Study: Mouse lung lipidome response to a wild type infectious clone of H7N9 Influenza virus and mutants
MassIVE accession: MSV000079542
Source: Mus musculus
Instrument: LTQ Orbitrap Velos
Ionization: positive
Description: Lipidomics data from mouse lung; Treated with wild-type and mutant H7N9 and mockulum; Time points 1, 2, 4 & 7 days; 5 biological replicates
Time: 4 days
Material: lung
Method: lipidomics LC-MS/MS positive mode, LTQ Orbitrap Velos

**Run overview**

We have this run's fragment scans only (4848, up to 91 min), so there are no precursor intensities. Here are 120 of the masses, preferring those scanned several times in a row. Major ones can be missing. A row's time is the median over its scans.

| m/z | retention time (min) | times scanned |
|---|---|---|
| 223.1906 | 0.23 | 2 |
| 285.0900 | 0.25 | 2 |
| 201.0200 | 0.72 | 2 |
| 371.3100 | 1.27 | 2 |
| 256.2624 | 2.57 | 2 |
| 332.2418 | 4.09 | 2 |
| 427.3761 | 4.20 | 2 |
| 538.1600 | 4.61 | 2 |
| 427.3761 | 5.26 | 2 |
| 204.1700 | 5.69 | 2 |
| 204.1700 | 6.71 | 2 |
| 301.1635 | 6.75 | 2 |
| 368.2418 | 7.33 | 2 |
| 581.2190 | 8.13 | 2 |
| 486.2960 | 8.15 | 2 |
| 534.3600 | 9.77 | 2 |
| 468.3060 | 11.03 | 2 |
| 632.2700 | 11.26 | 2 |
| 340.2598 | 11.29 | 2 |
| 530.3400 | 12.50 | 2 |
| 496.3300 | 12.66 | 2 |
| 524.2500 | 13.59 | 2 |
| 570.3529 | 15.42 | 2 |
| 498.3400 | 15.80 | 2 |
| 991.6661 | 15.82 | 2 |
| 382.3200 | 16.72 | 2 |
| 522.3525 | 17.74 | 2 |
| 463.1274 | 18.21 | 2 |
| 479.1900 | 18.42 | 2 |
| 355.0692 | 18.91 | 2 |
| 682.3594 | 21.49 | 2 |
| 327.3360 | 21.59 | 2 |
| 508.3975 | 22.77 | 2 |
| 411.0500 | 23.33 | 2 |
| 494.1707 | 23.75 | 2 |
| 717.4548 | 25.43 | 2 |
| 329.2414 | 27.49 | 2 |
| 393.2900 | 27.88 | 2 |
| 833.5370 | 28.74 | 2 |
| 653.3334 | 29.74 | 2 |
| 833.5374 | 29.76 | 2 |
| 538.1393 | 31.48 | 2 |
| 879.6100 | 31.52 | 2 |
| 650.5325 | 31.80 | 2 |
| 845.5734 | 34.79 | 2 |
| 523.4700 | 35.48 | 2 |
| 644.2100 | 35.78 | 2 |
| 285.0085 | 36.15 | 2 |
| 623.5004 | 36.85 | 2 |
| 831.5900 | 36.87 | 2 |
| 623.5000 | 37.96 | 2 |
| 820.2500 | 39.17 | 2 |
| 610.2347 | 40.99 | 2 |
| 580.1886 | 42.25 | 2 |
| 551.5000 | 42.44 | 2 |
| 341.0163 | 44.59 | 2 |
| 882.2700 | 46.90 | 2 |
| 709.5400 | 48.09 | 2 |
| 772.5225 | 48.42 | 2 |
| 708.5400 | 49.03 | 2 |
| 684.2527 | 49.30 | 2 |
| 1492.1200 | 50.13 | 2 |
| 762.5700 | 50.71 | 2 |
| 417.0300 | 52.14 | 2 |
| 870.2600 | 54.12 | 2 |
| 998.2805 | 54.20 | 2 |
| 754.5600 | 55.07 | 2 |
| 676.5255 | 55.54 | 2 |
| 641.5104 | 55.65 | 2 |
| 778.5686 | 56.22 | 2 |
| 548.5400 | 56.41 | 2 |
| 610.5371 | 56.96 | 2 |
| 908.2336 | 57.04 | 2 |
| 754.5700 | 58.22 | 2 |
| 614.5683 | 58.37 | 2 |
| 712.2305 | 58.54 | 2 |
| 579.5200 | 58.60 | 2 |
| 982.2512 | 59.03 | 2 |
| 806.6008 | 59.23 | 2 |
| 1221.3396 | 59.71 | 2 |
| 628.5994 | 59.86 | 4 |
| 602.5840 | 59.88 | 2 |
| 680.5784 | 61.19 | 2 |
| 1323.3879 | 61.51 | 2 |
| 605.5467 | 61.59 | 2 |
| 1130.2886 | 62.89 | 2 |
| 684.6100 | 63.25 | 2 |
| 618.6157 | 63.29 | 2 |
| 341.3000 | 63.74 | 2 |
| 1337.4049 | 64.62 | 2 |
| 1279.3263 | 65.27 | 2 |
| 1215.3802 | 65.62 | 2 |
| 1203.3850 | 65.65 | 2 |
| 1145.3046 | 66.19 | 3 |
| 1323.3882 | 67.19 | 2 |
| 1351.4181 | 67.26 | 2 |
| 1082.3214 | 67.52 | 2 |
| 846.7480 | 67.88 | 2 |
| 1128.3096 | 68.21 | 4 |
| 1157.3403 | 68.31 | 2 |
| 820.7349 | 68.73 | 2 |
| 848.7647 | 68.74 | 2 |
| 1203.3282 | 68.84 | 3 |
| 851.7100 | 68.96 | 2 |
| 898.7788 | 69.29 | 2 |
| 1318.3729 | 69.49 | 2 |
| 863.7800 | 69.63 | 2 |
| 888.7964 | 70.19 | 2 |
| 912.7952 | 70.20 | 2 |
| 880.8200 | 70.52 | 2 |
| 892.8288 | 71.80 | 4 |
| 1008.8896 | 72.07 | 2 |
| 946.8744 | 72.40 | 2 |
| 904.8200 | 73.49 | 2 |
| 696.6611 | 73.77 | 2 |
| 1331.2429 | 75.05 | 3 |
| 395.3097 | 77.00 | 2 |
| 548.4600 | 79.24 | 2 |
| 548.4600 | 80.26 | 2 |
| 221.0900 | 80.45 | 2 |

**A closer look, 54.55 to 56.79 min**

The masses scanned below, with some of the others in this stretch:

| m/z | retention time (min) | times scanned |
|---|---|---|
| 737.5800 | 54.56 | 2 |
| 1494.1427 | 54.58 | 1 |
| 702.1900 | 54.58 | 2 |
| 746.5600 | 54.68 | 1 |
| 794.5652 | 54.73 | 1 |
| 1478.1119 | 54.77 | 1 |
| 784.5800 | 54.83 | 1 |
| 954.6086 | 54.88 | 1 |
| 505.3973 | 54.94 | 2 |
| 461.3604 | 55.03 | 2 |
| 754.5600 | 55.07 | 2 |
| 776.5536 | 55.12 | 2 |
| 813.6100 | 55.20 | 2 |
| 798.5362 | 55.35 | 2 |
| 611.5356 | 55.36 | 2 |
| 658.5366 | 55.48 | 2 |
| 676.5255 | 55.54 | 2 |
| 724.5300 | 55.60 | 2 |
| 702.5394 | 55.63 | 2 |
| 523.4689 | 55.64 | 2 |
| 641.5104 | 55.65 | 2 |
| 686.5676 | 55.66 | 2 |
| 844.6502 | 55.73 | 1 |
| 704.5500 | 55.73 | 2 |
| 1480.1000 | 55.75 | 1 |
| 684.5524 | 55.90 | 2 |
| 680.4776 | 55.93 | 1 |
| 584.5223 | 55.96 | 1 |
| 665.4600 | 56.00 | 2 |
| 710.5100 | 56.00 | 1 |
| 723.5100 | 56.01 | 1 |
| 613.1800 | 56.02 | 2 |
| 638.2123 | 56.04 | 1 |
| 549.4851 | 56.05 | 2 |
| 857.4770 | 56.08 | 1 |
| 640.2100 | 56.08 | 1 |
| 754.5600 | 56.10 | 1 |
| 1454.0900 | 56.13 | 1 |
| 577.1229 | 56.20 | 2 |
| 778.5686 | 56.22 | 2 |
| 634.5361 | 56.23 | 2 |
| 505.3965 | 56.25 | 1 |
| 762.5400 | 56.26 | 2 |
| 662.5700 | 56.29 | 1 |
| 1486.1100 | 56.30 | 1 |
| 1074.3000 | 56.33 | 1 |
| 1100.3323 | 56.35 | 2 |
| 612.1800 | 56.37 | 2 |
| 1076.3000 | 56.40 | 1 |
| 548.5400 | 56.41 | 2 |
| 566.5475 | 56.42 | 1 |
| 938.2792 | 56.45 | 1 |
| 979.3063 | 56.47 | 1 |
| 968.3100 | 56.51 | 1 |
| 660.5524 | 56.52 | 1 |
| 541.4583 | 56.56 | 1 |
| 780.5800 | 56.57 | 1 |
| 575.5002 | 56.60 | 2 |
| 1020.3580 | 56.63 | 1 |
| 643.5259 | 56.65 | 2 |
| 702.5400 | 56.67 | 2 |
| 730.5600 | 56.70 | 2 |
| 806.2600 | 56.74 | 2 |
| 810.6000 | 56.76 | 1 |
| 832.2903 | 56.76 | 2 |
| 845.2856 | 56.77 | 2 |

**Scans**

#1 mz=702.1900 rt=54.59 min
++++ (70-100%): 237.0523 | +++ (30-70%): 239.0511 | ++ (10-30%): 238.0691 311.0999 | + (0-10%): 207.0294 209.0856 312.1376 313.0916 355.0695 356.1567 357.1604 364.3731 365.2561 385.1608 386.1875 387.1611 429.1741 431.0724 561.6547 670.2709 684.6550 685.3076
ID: Ion C30H35F3N3O11S+; neutral C30H34F3N3O11S, RDBE 14; structure open.

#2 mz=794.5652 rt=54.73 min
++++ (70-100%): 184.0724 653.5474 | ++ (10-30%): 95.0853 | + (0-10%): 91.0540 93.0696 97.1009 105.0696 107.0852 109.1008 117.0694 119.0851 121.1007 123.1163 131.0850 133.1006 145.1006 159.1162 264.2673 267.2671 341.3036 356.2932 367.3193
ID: Ion formula C45H81NO8P+; adduct and structure open. Likely class: Glycerophospholipids.
Peak assignments:
- 653.5474 = C43H73O4+
- 367.3193 = C23H43O3+
- 356.2932 = C24H38NO+
- 341.3036 = C21H41O3+
- 264.2673 = C18H34N+
- 184.0724 = C5H15NO4P+
- 145.1006 = C11H13+
- 133.1006 = C10H13+
- 131.0850 = C10H11+
- 123.1163 = C9H15+
- 121.1007 = C9H13+
- 119.0851 = C9H11+
- 117.0694 = C9H9+
- 109.1008 = C8H13+
- 107.0852 = C8H11+
- 105.0696 = C8H9+
- 97.1009 = C7H13+
- 95.0853 = C7H11+
- 93.0696 = C7H9+
- 91.0540 = C7H7+

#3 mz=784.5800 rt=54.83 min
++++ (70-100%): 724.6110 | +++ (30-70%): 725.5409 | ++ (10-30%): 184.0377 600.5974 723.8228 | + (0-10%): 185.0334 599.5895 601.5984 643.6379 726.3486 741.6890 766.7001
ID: Ion formula C44H83NO8P+; adduct and structure open. A better scan would help confirm this.

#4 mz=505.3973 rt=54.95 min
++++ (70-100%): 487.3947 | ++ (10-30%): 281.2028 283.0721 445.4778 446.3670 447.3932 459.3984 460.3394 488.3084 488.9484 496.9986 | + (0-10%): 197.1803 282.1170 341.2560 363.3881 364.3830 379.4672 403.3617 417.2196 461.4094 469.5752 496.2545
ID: Ion formula probably C30H53N2O4+.

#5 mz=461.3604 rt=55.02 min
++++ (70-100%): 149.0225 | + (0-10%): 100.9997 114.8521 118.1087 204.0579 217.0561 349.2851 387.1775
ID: Ion formula probably C29H49O4+.
Candidates for C29H48O4 [M+H]+, with the chance of each:
- 1-O-decyl 2-O-undecyl benzene-1,2-dicarboxylate, CCCCCCCCCCCOC(=O)c1ccccc1C(=O)OCCCCCCCCCC (0.16)
- 1-O-decyl 2-O-(9-methyldecyl) benzene-1,2-dicarboxylate, CCCCCCCCCCOC(=O)c1ccccc1C(=O)OCCCCCCCCC(C)C (0.05)
- 1-O-hexadecyl 2-O-(3-methylbutyl) benzene-1,2-dicarboxylate, CCCCCCCCCCCCCCCCOC(=O)c1ccccc1C(=O)OCCC(C)C (0.04)
- 2-O-(8-methylnonyl) 1-O-undecyl benzene-1,2-dicarboxylate, CCCCCCCCCCCOC(=O)c1ccccc1C(=O)OCCCCCCCC(C)C (0.03)
- 2-O-hexan-3-yl 1-O-pentadecyl benzene-1,2-dicarboxylate, CCCCCCCCCCCCCCCOC(=O)c1ccccc1C(=O)OC(CC)CCC (0.03)
- other (0.69)
Peak assignments:
- 149.0225 = C8H5O3+

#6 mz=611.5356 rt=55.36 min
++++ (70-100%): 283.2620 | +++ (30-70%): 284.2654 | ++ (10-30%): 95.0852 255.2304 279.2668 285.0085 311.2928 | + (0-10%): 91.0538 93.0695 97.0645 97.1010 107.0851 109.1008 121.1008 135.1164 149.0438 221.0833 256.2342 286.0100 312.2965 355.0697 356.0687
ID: Low-mass fragments fit 121.1008 C9H13+, 109.1008 C8H13+, 107.0851 C8H11+, 95.0852 C7H11+, 93.0695 C7H9+.

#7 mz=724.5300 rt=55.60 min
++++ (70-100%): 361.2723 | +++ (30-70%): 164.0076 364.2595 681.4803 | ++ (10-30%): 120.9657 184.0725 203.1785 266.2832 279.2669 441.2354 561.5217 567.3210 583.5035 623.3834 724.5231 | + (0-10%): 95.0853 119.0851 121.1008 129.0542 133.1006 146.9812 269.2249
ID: Low-mass fragments fit 133.1006 C10H13+, 129.0542 C6H9O3+, 121.1008 C9H13+, 119.0851 C9H11+, 95.0853 C7H11+.

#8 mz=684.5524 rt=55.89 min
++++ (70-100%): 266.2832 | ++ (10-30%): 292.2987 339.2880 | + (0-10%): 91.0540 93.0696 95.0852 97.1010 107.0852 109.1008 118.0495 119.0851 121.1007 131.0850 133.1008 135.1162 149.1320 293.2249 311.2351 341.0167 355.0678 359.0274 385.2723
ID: Ion formula probably C43H74NO5+.
Peak assignments:
- 339.2880 = C21H39O3+
- 292.2987 = C20H38N+
- 266.2832 = C18H36N+
- 95.0852 = C7H11+

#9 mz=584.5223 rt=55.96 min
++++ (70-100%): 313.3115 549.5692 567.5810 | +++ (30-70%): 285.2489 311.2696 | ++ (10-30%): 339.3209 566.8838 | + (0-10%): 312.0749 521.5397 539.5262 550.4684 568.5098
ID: Ion formula probably C35H70NO5+. A better scan would help confirm this. Much of the strong signal is not assigned to this ion.

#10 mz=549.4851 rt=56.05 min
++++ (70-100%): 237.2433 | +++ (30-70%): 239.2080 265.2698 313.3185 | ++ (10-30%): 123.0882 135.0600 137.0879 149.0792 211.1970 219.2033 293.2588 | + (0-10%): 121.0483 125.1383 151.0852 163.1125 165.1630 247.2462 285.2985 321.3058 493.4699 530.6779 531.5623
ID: Ion formula C35H65O4+; adduct and structure open. A better scan would help confirm this. Much of the strong signal is not assigned to this ion.

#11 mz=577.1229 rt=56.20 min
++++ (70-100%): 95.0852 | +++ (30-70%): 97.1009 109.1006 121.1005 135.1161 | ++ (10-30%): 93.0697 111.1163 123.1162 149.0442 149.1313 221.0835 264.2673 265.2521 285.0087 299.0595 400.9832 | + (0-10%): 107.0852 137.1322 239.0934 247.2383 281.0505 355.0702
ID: Reads as siloxane background ion. A better scan would help confirm this.

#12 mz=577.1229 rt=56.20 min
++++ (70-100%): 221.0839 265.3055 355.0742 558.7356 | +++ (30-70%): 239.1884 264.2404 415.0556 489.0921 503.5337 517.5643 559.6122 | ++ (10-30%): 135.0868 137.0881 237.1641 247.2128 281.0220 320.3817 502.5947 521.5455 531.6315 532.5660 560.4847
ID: Reads as siloxane background ion. A better scan would help confirm this.

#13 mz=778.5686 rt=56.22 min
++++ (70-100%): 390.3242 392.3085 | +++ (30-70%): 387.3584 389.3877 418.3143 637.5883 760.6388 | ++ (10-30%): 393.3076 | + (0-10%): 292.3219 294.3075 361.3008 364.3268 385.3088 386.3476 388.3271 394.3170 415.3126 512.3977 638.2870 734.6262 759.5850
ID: Ion formula probably C45H81NO7P+. A better scan would help confirm this.
Peak assignments:
- 637.5883 = C44H77O2+

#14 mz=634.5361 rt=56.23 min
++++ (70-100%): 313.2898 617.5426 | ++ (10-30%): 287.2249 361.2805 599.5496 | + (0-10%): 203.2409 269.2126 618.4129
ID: Ion formula probably C39H72NO5+. A better scan would help confirm this.

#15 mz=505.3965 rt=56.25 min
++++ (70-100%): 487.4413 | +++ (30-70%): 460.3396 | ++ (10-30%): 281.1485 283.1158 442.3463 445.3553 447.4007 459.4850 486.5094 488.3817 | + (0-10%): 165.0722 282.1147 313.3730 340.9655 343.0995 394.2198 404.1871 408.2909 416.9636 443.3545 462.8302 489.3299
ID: Ion formula probably C30H53N2O4+. A better scan would help confirm this.

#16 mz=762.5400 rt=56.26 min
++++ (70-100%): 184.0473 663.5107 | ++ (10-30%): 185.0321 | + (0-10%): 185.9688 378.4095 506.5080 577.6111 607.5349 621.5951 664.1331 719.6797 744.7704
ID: Ion formula probably C44H77NO7P+. A better scan would help confirm this.

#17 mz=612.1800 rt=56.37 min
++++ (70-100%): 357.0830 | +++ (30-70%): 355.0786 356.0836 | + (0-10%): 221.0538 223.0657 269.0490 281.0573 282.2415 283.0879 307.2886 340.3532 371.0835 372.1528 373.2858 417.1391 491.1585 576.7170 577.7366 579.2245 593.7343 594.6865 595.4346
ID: Reads as siloxane background ion. A better scan would help confirm this.

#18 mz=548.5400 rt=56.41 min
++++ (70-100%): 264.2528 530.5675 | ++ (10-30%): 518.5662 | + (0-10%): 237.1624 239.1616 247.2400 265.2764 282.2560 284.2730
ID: Ion formula C36H70NO2+; adduct and structure open. A better scan would help confirm this. Much of the strong signal is not assigned to this ion.

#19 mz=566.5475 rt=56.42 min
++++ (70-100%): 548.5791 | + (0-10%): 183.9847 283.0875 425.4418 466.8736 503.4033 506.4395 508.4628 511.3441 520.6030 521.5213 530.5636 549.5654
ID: Ion formula C36H72NO3+; adduct and structure open. A better scan would help confirm this. Much of the strong signal is not assigned to this ion.

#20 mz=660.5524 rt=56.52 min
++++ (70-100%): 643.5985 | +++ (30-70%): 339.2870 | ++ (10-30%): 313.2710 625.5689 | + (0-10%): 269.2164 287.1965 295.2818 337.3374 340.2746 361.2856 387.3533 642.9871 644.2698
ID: Ion formula probably C41H74NO5+. A better scan would help confirm this. Much of the strong signal is not assigned to this ion.

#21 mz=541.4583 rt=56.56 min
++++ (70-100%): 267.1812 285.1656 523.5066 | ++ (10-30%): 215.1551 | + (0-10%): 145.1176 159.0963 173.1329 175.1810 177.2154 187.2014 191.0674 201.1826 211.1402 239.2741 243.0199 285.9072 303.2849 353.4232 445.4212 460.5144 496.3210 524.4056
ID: Ion formula C36H61O3+; adduct and structure open. A better scan would help confirm this. Much of the strong signal is not assigned to this ion.

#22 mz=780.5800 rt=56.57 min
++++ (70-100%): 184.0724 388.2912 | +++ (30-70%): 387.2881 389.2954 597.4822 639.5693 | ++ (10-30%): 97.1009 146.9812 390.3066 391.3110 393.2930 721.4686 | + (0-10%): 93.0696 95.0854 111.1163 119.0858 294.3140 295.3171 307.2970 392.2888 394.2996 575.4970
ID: Low-mass fragments fit 119.0858 C9H11+, 111.1163 C8H15+, 97.1009 C7H13+, 95.0854 C7H11+, 93.0696 C7H9+.

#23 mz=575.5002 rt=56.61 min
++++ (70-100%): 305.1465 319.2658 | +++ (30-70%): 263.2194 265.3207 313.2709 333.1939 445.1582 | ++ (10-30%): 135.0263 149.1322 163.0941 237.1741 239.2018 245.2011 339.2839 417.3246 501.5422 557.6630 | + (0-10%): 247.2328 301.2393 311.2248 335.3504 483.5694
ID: Ion formula probably C37H67O4+. Much of the strong signal is not assigned to this ion.

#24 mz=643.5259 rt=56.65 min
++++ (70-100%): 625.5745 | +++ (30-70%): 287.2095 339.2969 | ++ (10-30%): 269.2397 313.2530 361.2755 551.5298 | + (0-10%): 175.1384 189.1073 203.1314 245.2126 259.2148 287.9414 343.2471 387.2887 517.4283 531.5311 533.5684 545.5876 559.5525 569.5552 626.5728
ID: Ion formula C41H71O5+; adduct and structure open. A better scan would help confirm this. Much of the strong signal is not assigned to this ion.

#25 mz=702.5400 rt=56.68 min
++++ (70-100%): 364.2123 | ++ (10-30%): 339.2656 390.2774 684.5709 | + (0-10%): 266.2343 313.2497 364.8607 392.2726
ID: Ion formula probably C39H77NO7P+. A better scan would help confirm this.

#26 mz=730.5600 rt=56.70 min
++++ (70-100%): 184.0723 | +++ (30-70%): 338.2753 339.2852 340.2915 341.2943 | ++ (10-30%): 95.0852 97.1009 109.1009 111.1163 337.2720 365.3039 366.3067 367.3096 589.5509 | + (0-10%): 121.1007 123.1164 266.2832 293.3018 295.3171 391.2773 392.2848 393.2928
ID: Low-mass fragments fit 123.1164 C9H15+, 121.1007 C9H13+, 111.1163 C8H15+, 109.1009 C8H13+, 97.1009 C7H13+, 95.0852 C7H11+.

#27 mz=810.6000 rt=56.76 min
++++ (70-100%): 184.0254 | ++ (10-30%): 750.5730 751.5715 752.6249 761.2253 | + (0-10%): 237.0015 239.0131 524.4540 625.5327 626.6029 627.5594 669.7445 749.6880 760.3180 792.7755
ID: Ion formula probably C46H85NO8P+. A better scan would help confirm this.

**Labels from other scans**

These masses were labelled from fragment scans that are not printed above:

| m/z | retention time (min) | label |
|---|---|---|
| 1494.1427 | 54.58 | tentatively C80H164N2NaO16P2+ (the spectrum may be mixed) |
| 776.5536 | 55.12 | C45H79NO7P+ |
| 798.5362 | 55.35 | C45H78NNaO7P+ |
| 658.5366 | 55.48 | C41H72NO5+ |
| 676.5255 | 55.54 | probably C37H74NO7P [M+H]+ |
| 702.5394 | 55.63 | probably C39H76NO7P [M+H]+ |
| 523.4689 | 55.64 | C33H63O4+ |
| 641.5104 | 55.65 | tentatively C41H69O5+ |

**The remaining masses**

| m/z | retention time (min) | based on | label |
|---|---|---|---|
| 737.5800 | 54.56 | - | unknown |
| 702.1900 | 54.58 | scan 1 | C30H35F3N3O11S+ |
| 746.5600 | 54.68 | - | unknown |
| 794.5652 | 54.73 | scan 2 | C45H81NO8P+ |
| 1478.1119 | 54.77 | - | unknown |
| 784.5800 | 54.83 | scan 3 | probably C44H83NO8P+ |
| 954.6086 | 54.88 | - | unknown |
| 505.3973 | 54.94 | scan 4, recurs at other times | tentatively C30H53N2O4+ (perhaps background, or a peak's tail) |
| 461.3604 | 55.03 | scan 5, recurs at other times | tentatively C29H49O4+ (perhaps background, or a peak's tail) |
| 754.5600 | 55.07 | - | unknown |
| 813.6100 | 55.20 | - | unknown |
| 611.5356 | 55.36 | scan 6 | unknown |
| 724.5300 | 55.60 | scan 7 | unknown |
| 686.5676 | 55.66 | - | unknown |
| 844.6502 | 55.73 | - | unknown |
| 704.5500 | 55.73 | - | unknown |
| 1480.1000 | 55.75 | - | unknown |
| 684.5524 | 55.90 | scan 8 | tentatively C43H74NO5+ |
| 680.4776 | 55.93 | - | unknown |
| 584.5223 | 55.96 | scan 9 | tentatively C35H70NO5+ (the spectrum may be mixed) |
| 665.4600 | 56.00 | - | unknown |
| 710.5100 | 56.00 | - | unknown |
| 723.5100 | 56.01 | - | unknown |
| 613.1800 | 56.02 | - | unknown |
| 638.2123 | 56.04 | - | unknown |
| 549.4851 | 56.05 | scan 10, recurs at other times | probably C35H65O4+ (the spectrum may be mixed) (perhaps background, or a peak's tail) |
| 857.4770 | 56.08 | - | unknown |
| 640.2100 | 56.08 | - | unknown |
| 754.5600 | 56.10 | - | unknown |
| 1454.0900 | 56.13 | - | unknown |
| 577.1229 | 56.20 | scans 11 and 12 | probably a siloxane background ion |
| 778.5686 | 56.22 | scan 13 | tentatively C45H81NO7P+ |
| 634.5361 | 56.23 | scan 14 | tentatively C39H72NO5+ |
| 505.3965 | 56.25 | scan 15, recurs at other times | tentatively C30H53N2O4+ (perhaps background, or a peak's tail) |
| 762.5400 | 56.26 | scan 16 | tentatively C44H77NO7P+ |
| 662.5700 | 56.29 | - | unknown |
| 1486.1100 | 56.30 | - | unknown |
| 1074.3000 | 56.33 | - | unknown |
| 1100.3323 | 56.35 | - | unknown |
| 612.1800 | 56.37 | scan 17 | probably a siloxane background ion |
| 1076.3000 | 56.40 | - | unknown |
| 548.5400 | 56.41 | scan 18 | probably C36H70NO2+ (the spectrum may be mixed) |
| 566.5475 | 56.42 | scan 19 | probably C36H72NO3+ (the spectrum may be mixed) |
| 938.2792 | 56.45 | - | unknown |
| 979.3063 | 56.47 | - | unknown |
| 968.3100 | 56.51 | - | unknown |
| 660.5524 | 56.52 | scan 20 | tentatively C41H74NO5+ (the spectrum may be mixed) |
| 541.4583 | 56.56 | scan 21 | probably C36H61O3+ (the spectrum may be mixed) |
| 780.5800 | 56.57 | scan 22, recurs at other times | unknown (perhaps background, or a peak's tail) |
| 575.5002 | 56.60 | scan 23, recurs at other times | tentatively C37H67O4+ (the spectrum may be mixed) (perhaps background, or a peak's tail) |
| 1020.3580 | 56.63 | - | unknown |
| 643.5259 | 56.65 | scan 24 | probably C41H71O5+ (the spectrum may be mixed) |
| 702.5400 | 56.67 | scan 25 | tentatively C39H77NO7P+ |
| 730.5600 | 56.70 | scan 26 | unknown |
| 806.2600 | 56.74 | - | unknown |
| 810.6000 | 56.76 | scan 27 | tentatively C46H85NO8P+ |
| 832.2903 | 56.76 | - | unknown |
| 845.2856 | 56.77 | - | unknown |